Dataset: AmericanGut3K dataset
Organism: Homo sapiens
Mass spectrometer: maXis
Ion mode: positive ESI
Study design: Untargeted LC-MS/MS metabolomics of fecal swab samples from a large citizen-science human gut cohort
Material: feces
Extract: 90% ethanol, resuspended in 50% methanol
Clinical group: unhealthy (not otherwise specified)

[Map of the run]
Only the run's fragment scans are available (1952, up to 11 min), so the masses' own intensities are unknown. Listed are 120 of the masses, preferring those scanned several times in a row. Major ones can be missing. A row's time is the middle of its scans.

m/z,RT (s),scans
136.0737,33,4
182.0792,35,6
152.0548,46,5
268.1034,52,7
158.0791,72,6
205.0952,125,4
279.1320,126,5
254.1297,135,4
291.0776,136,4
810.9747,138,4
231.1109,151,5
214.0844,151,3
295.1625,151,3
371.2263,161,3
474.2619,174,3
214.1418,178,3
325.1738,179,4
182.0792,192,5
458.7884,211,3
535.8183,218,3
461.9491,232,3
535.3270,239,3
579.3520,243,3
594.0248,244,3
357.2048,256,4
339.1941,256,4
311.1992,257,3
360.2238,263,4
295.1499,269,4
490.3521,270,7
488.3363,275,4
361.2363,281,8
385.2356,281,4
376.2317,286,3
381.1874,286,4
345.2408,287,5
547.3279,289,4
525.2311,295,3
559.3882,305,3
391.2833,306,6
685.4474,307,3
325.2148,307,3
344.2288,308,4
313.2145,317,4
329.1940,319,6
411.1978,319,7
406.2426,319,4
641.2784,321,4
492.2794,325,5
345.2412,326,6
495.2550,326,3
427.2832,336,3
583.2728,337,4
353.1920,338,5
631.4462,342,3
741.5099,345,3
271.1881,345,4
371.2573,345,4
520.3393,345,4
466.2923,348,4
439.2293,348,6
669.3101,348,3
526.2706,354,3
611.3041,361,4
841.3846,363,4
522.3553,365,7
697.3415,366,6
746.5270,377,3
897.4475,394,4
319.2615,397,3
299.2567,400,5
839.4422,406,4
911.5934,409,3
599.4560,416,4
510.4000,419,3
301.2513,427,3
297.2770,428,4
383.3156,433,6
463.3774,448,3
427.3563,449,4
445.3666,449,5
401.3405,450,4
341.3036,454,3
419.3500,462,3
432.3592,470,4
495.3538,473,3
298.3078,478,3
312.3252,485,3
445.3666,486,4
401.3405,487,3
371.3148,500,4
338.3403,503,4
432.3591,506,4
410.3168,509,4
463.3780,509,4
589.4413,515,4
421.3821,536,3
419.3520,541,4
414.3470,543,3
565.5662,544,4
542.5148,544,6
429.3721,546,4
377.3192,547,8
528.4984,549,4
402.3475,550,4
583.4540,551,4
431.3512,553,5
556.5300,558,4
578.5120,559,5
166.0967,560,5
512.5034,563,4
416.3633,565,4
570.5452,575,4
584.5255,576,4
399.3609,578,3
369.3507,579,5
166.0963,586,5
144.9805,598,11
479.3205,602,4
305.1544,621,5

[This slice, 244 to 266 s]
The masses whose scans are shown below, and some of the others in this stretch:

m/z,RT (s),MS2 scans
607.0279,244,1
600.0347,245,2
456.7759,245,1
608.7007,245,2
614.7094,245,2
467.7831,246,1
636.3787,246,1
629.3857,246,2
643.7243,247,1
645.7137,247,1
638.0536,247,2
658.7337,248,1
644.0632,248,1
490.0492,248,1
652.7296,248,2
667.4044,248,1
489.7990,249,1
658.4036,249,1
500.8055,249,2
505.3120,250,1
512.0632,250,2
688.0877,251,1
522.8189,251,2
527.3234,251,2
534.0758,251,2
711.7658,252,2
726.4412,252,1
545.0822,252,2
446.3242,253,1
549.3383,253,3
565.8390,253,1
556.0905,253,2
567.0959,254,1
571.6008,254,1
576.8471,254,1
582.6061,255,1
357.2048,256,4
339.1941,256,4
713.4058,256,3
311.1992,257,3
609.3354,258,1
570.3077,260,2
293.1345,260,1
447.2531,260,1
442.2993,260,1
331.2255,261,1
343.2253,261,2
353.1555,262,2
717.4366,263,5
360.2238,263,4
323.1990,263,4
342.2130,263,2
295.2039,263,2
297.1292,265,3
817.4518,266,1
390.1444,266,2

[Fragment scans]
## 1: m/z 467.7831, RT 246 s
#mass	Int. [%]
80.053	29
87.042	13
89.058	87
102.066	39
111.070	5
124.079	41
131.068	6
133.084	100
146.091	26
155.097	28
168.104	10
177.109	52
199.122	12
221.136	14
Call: Fragments with one fitting formula: 89.058 C4H9O2+, 87.042 C4H7O2+. Often a marker: 89.058 (polyethylene glycol unit); isomers are possible. Formula: undetermined. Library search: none.

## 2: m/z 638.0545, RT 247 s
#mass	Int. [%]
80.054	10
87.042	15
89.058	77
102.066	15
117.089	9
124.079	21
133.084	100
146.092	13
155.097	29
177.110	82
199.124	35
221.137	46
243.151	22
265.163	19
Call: Fragments with one fitting formula: 89.058 C4H9O2+, 87.042 C4H7O2+. Often a marker: 89.058 (polyethylene glycol unit); isomers are possible. Formula: undetermined. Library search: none.

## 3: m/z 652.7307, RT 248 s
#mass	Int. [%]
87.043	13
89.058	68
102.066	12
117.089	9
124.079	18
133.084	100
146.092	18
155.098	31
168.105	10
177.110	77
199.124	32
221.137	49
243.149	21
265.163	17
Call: Fragments with one fitting formula: 89.058 C4H9O2+, 87.043 C4H7O2+. Often a marker: 89.058 (polyethylene glycol unit); isomers are possible. Formula: undetermined. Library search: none.

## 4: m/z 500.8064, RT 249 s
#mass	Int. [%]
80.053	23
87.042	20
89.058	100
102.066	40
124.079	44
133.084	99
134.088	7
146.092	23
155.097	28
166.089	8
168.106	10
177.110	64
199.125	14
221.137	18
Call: Fragments with one fitting formula: 89.058 C4H9O2+, 87.042 C4H7O2+. Often a marker: 89.058 (polyethylene glycol unit); isomers are possible. Formula: undetermined. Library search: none.

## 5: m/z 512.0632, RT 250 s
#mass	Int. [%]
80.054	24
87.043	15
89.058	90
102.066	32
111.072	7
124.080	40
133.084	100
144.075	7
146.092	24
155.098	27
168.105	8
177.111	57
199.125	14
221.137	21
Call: Fragments with one fitting formula: 89.058 C4H9O2+, 87.043 C4H7O2+. Often a marker: 89.058 (polyethylene glycol unit); isomers are possible. Formula: undetermined. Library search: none.

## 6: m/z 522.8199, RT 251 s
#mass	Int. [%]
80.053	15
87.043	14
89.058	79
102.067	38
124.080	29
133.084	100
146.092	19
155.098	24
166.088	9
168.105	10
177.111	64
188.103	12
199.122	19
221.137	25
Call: Fragments with one fitting formula: 89.058 C4H9O2+, 87.043 C4H7O2+. Often a marker: 89.058 (polyethylene glycol unit); isomers are possible. Formula: undetermined. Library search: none.

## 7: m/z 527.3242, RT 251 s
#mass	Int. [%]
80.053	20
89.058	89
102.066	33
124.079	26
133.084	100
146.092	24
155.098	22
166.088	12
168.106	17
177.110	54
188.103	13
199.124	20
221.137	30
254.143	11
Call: Fragments with one fitting formula: 89.058 C4H9O2+. Often a marker: 89.058 (polyethylene glycol unit); isomers are possible. Formula: undetermined. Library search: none.

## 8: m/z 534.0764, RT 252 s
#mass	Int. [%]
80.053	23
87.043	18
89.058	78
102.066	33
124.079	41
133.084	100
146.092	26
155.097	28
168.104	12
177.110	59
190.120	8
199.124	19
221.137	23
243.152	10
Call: Fragments with one fitting formula: 89.058 C4H9O2+, 87.043 C4H7O2+. Often a marker: 89.058 (polyethylene glycol unit); isomers are possible. Formula: undetermined. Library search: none.

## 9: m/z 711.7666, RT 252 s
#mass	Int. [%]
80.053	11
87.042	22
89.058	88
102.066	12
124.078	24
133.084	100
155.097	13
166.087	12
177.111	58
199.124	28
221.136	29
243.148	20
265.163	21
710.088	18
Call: Fragments with one fitting formula: 89.058 C4H9O2+, 87.042 C4H7O2+. Often a marker: 89.058 (polyethylene glycol unit); isomers are possible. Formula: undetermined. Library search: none.

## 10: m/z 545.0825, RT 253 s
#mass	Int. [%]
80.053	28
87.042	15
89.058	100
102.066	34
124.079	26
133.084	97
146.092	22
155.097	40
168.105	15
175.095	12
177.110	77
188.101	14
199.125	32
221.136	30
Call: Fragments with one fitting formula: 89.058 C4H9O2+, 87.042 C4H7O2+. Often a marker: 89.058 (polyethylene glycol unit); isomers are possible. Formula: undetermined. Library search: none.

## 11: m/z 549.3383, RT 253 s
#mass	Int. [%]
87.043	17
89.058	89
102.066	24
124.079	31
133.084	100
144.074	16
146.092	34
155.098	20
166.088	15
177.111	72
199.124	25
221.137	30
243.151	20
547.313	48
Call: Likely formula C32H44N4O4 ([M+H]+, ion C32H45N4O4+). This scan alone may not settle the call. (p = 0.78).
Assigned peaks: 87.043 = C4H7O2+; 102.066 = C3H8N3O+; 144.074 = C5H10N3O2+; 146.092 = C5H12N3O2+

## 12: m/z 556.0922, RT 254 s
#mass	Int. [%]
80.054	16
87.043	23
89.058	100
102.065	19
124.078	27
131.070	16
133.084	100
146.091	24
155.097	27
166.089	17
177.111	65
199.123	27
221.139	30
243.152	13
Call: Fragments with one fitting formula: 89.058 C4H9O2+, 87.043 C4H7O2+. Often a marker: 89.058 (polyethylene glycol unit); isomers are possible. Formula: undetermined. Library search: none.

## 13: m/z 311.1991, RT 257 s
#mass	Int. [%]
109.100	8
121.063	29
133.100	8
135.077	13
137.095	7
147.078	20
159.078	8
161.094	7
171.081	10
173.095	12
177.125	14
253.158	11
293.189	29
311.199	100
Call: Ion formula C21H27O2+; adduct and structure open. (p = 1.00). Likely class: Steroids and steroid derivatives. Possibly formed in the source.
Assigned peaks: 109.100 = C8H13+; 121.063 = C8H9O+; 133.100 = C10H13+; 135.077 = C9H11O+; 137.095 = C9H13O+; 147.078 = C10H11O+; 159.078 = C11H11O+; 161.094 = C11H13O+; 173.095 = C12H13O+; 177.125 = C12H17O+; 253.158 = C18H21O+ (loss of C3H6O); 293.189 = C21H25O+ (loss of H2O); 311.199 = precursor

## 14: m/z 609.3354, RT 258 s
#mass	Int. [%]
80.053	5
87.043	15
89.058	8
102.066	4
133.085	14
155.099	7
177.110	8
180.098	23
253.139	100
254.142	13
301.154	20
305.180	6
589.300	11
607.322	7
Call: Fragments with one fitting formula: 89.058 C4H9O2+, 87.043 C4H7O2+. Formula: undetermined. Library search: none.

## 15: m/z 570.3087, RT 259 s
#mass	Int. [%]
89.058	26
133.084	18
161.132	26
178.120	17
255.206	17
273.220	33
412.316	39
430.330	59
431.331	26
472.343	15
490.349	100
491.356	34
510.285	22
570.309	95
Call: Ion formula probably C29H48NO8S+. (p = 0.54).
Assigned peaks: 161.132 = C12H17+; 178.120 = C11H16NO+; 255.206 = C19H27+; 412.316 = C27H42NO2+; 472.343 = C29H46NO4+ (loss of H2O4S); 490.349 = C29H48NO5+ (loss of SO3); 510.285 = C27H44NO6S+ (loss of C2H4O2); 570.309 = precursor

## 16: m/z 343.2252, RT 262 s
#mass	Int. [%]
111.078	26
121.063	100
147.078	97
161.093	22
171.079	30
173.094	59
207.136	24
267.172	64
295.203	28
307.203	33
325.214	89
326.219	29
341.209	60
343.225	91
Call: Ion formula C22H31O3+; adduct and structure open. (p = 1.00).
Assigned peaks: 111.078 = C7H11O+; 121.063 = C8H9O+; 147.078 = C10H11O+; 171.079 = C12H11O+; 173.094 = C12H13O+; 207.136 = C13H19O2+; 267.172 = C19H23O+ (loss of C3H8O2); 295.203 = C21H27O+ (loss of CH4O2); 307.203 = C22H27O+ (loss of 2 H2O); 325.214 = C22H29O2+ (loss of H2O); 343.225 = precursor

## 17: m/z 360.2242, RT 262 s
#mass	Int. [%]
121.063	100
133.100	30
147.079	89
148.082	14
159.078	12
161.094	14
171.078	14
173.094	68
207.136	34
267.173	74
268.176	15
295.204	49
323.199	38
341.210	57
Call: Ranked ion formulas (unconfirmed): C20H30N3O3+, score 0.35. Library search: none.

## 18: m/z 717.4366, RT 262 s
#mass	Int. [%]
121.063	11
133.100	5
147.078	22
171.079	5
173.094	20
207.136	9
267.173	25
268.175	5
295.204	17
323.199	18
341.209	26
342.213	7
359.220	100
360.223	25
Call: Ion formula probably C44H61O8+. (p = 0.54).
Assigned peaks: 121.063 = C8H9O+; 133.100 = C10H13+; 147.078 = C10H11O+; 171.079 = C12H11O+; 173.094 = C12H13O+; 207.136 = C13H19O2+; 267.173 = C19H23O+; 295.204 = C21H27O+; 323.199 = C22H27O2+; 341.209 = C22H29O3+; 359.220 = C22H31O4+

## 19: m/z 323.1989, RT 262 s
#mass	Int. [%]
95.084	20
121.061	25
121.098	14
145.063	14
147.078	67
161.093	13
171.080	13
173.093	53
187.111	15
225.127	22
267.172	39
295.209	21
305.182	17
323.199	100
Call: Ion formula probably C22H27O2+. (p = 0.55).
Assigned peaks: 95.084 = C7H11+; 145.063 = C10H9O+; 147.078 = C10H11O+; 161.093 = C11H13O+; 171.080 = C12H11O+; 173.093 = C12H13O+; 187.111 = C13H15O+; 225.127 = C16H17O+ (loss of C6H10O); 267.172 = C19H23O+ (loss of C3H4O); 323.199 = precursor

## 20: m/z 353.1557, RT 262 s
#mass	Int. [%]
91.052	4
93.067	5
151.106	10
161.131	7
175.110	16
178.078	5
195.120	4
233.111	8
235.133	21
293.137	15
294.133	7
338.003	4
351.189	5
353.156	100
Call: Ion formula probably C16H26NaO7+. This scan alone may not settle the call. (p = 0.90).
Assigned peaks: 161.131 = C12H17+; 195.120 = C8H19O5+; 233.111 = C12H18NaO3+; 235.133 = C14H19O3+; 353.156 = precursor

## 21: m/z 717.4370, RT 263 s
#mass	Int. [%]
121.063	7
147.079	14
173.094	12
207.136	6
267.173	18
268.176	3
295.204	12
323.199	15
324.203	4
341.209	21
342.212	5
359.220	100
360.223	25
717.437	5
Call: Ion formula probably C44H61O8+. (p = 0.54).
Assigned peaks: 121.063 = C8H9O+; 147.079 = C10H11O+; 173.094 = C12H13O+; 207.136 = C13H19O2+; 267.173 = C19H23O+; 295.204 = C21H27O+; 323.199 = C22H27O2+; 341.209 = C22H29O3+; 359.220 = C22H31O4+; 717.437 = precursor

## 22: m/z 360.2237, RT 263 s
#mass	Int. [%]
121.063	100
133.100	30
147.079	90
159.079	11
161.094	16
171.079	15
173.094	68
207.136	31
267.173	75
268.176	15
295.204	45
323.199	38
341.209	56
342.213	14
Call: Ranked ion formulas (unconfirmed): C20H30N3O3+, score 0.27. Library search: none.

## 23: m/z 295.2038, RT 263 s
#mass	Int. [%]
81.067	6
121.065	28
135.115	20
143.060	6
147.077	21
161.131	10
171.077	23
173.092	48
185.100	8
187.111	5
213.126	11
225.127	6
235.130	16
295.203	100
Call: Ion formula probably C21H27O+. (p = 0.84). Likely class: Steroids and steroid derivatives.
Candidates, with the chance of each: Delta(1)-progesterone, CC(=O)C1CCC2C3CCC4=CC(=O)C=CC4(C)C3CCC12C as [M+H-H2O]+ (0.34); C=C1C(=C)C2C3CCCC3(C)CCC2C2(C)C=CC(=O)C=C12 as [M+H]+ (0.11); CC=C1CCC2C3CCC4=CC(=O)C=CC4(C)C3=CCC12C as [M+H]+ (0.07); not listed (0.48)
Assigned peaks: 81.067 = C6H9+; 121.065 = C8H9O+; 135.115 = C10H15+; 147.077 = C10H11O+; 161.131 = C12H17+; 171.077 = C12H11O+; 187.111 = C13H15O+; 213.126 = C15H17O+ (loss of C6H10); 225.127 = C16H17O+ (loss of C5H10); 295.203 = precursor

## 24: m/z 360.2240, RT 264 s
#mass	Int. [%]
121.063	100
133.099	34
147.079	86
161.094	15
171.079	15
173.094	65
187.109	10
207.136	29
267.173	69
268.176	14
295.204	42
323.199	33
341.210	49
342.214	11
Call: Ranked ion formulas (unconfirmed): C20H30N3O3+, score 0.35. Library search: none.

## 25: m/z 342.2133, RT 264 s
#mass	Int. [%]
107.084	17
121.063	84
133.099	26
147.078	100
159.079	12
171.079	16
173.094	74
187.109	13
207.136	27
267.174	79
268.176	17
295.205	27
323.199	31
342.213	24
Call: Ranked ion formulas (unconfirmed): C20H28N3O2+, score 0.69. The first would be C20H27N3O2 as [M+H]+. Assuming C20H28N3O2+: assigned ions: 267.174 C19H23O+, 207.136 C13H19O2+, 187.109 C13H15O+, 173.094 C12H13O+, 171.079 C12H11O+, 159.079 C11H11O+, 147.078 C10H11O+, 133.099 C10H13+, 121.063 C8H9O+, 107.084 C8H11+. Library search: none.

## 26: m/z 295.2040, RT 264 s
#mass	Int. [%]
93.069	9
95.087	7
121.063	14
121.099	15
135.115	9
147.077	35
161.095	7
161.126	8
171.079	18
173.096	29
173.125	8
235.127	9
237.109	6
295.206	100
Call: Ion formula probably C21H27O+. (p = 0.84). Likely class: Steroids and steroid derivatives.
Assigned peaks: 93.069 = C7H9+; 121.063 = C8H9O+; 121.099 = C9H13+; 135.115 = C10H15+; 161.095 = C11H13O+; 171.079 = C12H11O+; 173.096 = C12H13O+; 295.206 = precursor

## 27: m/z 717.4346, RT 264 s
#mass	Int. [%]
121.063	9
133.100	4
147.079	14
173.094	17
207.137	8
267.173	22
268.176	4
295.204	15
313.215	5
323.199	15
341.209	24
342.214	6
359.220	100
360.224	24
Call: Ion formula probably C44H61O8+. (p = 0.54).
Assigned peaks: 121.063 = C8H9O+; 133.100 = C10H13+; 147.079 = C10H11O+; 173.094 = C12H13O+; 207.137 = C13H19O2+; 267.173 = C19H23O+; 295.204 = C21H27O+; 313.215 = C21H29O2+; 323.199 = C22H27O2+; 341.209 = C22H29O3+; 359.220 = C22H31O4+

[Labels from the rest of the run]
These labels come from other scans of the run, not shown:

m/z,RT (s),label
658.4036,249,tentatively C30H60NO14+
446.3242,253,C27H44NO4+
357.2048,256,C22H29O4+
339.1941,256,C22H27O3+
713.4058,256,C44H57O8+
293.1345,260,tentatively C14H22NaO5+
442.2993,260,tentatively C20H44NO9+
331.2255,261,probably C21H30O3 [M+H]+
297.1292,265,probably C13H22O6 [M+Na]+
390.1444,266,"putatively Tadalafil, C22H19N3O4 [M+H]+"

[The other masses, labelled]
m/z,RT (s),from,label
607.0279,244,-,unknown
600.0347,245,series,"probably an ethoxylated polymer, in a series 44.026 Da apart in neutral mass"
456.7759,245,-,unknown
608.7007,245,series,"probably an ethoxylated polymer, in a series 44.026 Da apart in neutral mass"
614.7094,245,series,"probably an ethoxylated polymer, in a series 44.026 Da apart in neutral mass"
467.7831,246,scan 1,unknown
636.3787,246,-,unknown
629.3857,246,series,"probably an ethoxylated polymer, in a series 44.026 Da apart in neutral mass"
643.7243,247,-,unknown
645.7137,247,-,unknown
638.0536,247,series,"probably an ethoxylated polymer, in a series 44.026 Da apart in neutral mass"
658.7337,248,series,"probably an ethoxylated polymer, in a series 44.026 Da apart in neutral mass"
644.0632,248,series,"probably an ethoxylated polymer, in a series 44.026 Da apart in neutral mass"
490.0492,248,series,"probably an ethoxylated polymer, in a series 44.026 Da apart in neutral mass"
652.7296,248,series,"probably an ethoxylated polymer, in a series 44.026 Da apart in neutral mass"
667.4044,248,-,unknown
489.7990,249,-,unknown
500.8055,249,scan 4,unknown
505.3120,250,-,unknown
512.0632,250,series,"probably an ethoxylated polymer, in a series 44.026 Da apart in neutral mass"
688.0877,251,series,"probably an ethoxylated polymer, in a series 44.026 Da apart in neutral mass"
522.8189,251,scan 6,unknown
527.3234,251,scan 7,unknown
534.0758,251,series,"probably an ethoxylated polymer, in a series 44.026 Da apart in neutral mass"
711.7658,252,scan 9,unknown
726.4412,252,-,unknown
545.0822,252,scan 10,unknown
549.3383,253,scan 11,probably C32H44N4O4 [M+H]+
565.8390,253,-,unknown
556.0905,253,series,"probably an ethoxylated polymer, in a series 44.026 Da apart in neutral mass"
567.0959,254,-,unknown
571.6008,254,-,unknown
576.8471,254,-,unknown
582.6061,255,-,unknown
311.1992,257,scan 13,C21H27O2+
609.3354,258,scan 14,unknown
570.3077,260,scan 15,tentatively C29H48NO8S+
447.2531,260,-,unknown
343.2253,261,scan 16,C22H31O3+
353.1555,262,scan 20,tentatively C16H26NaO7+
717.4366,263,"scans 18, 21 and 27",tentatively C44H61O8+
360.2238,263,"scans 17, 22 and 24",unknown
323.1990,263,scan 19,tentatively C22H27O2+
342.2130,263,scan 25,unknown
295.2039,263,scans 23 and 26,tentatively C21H27O+
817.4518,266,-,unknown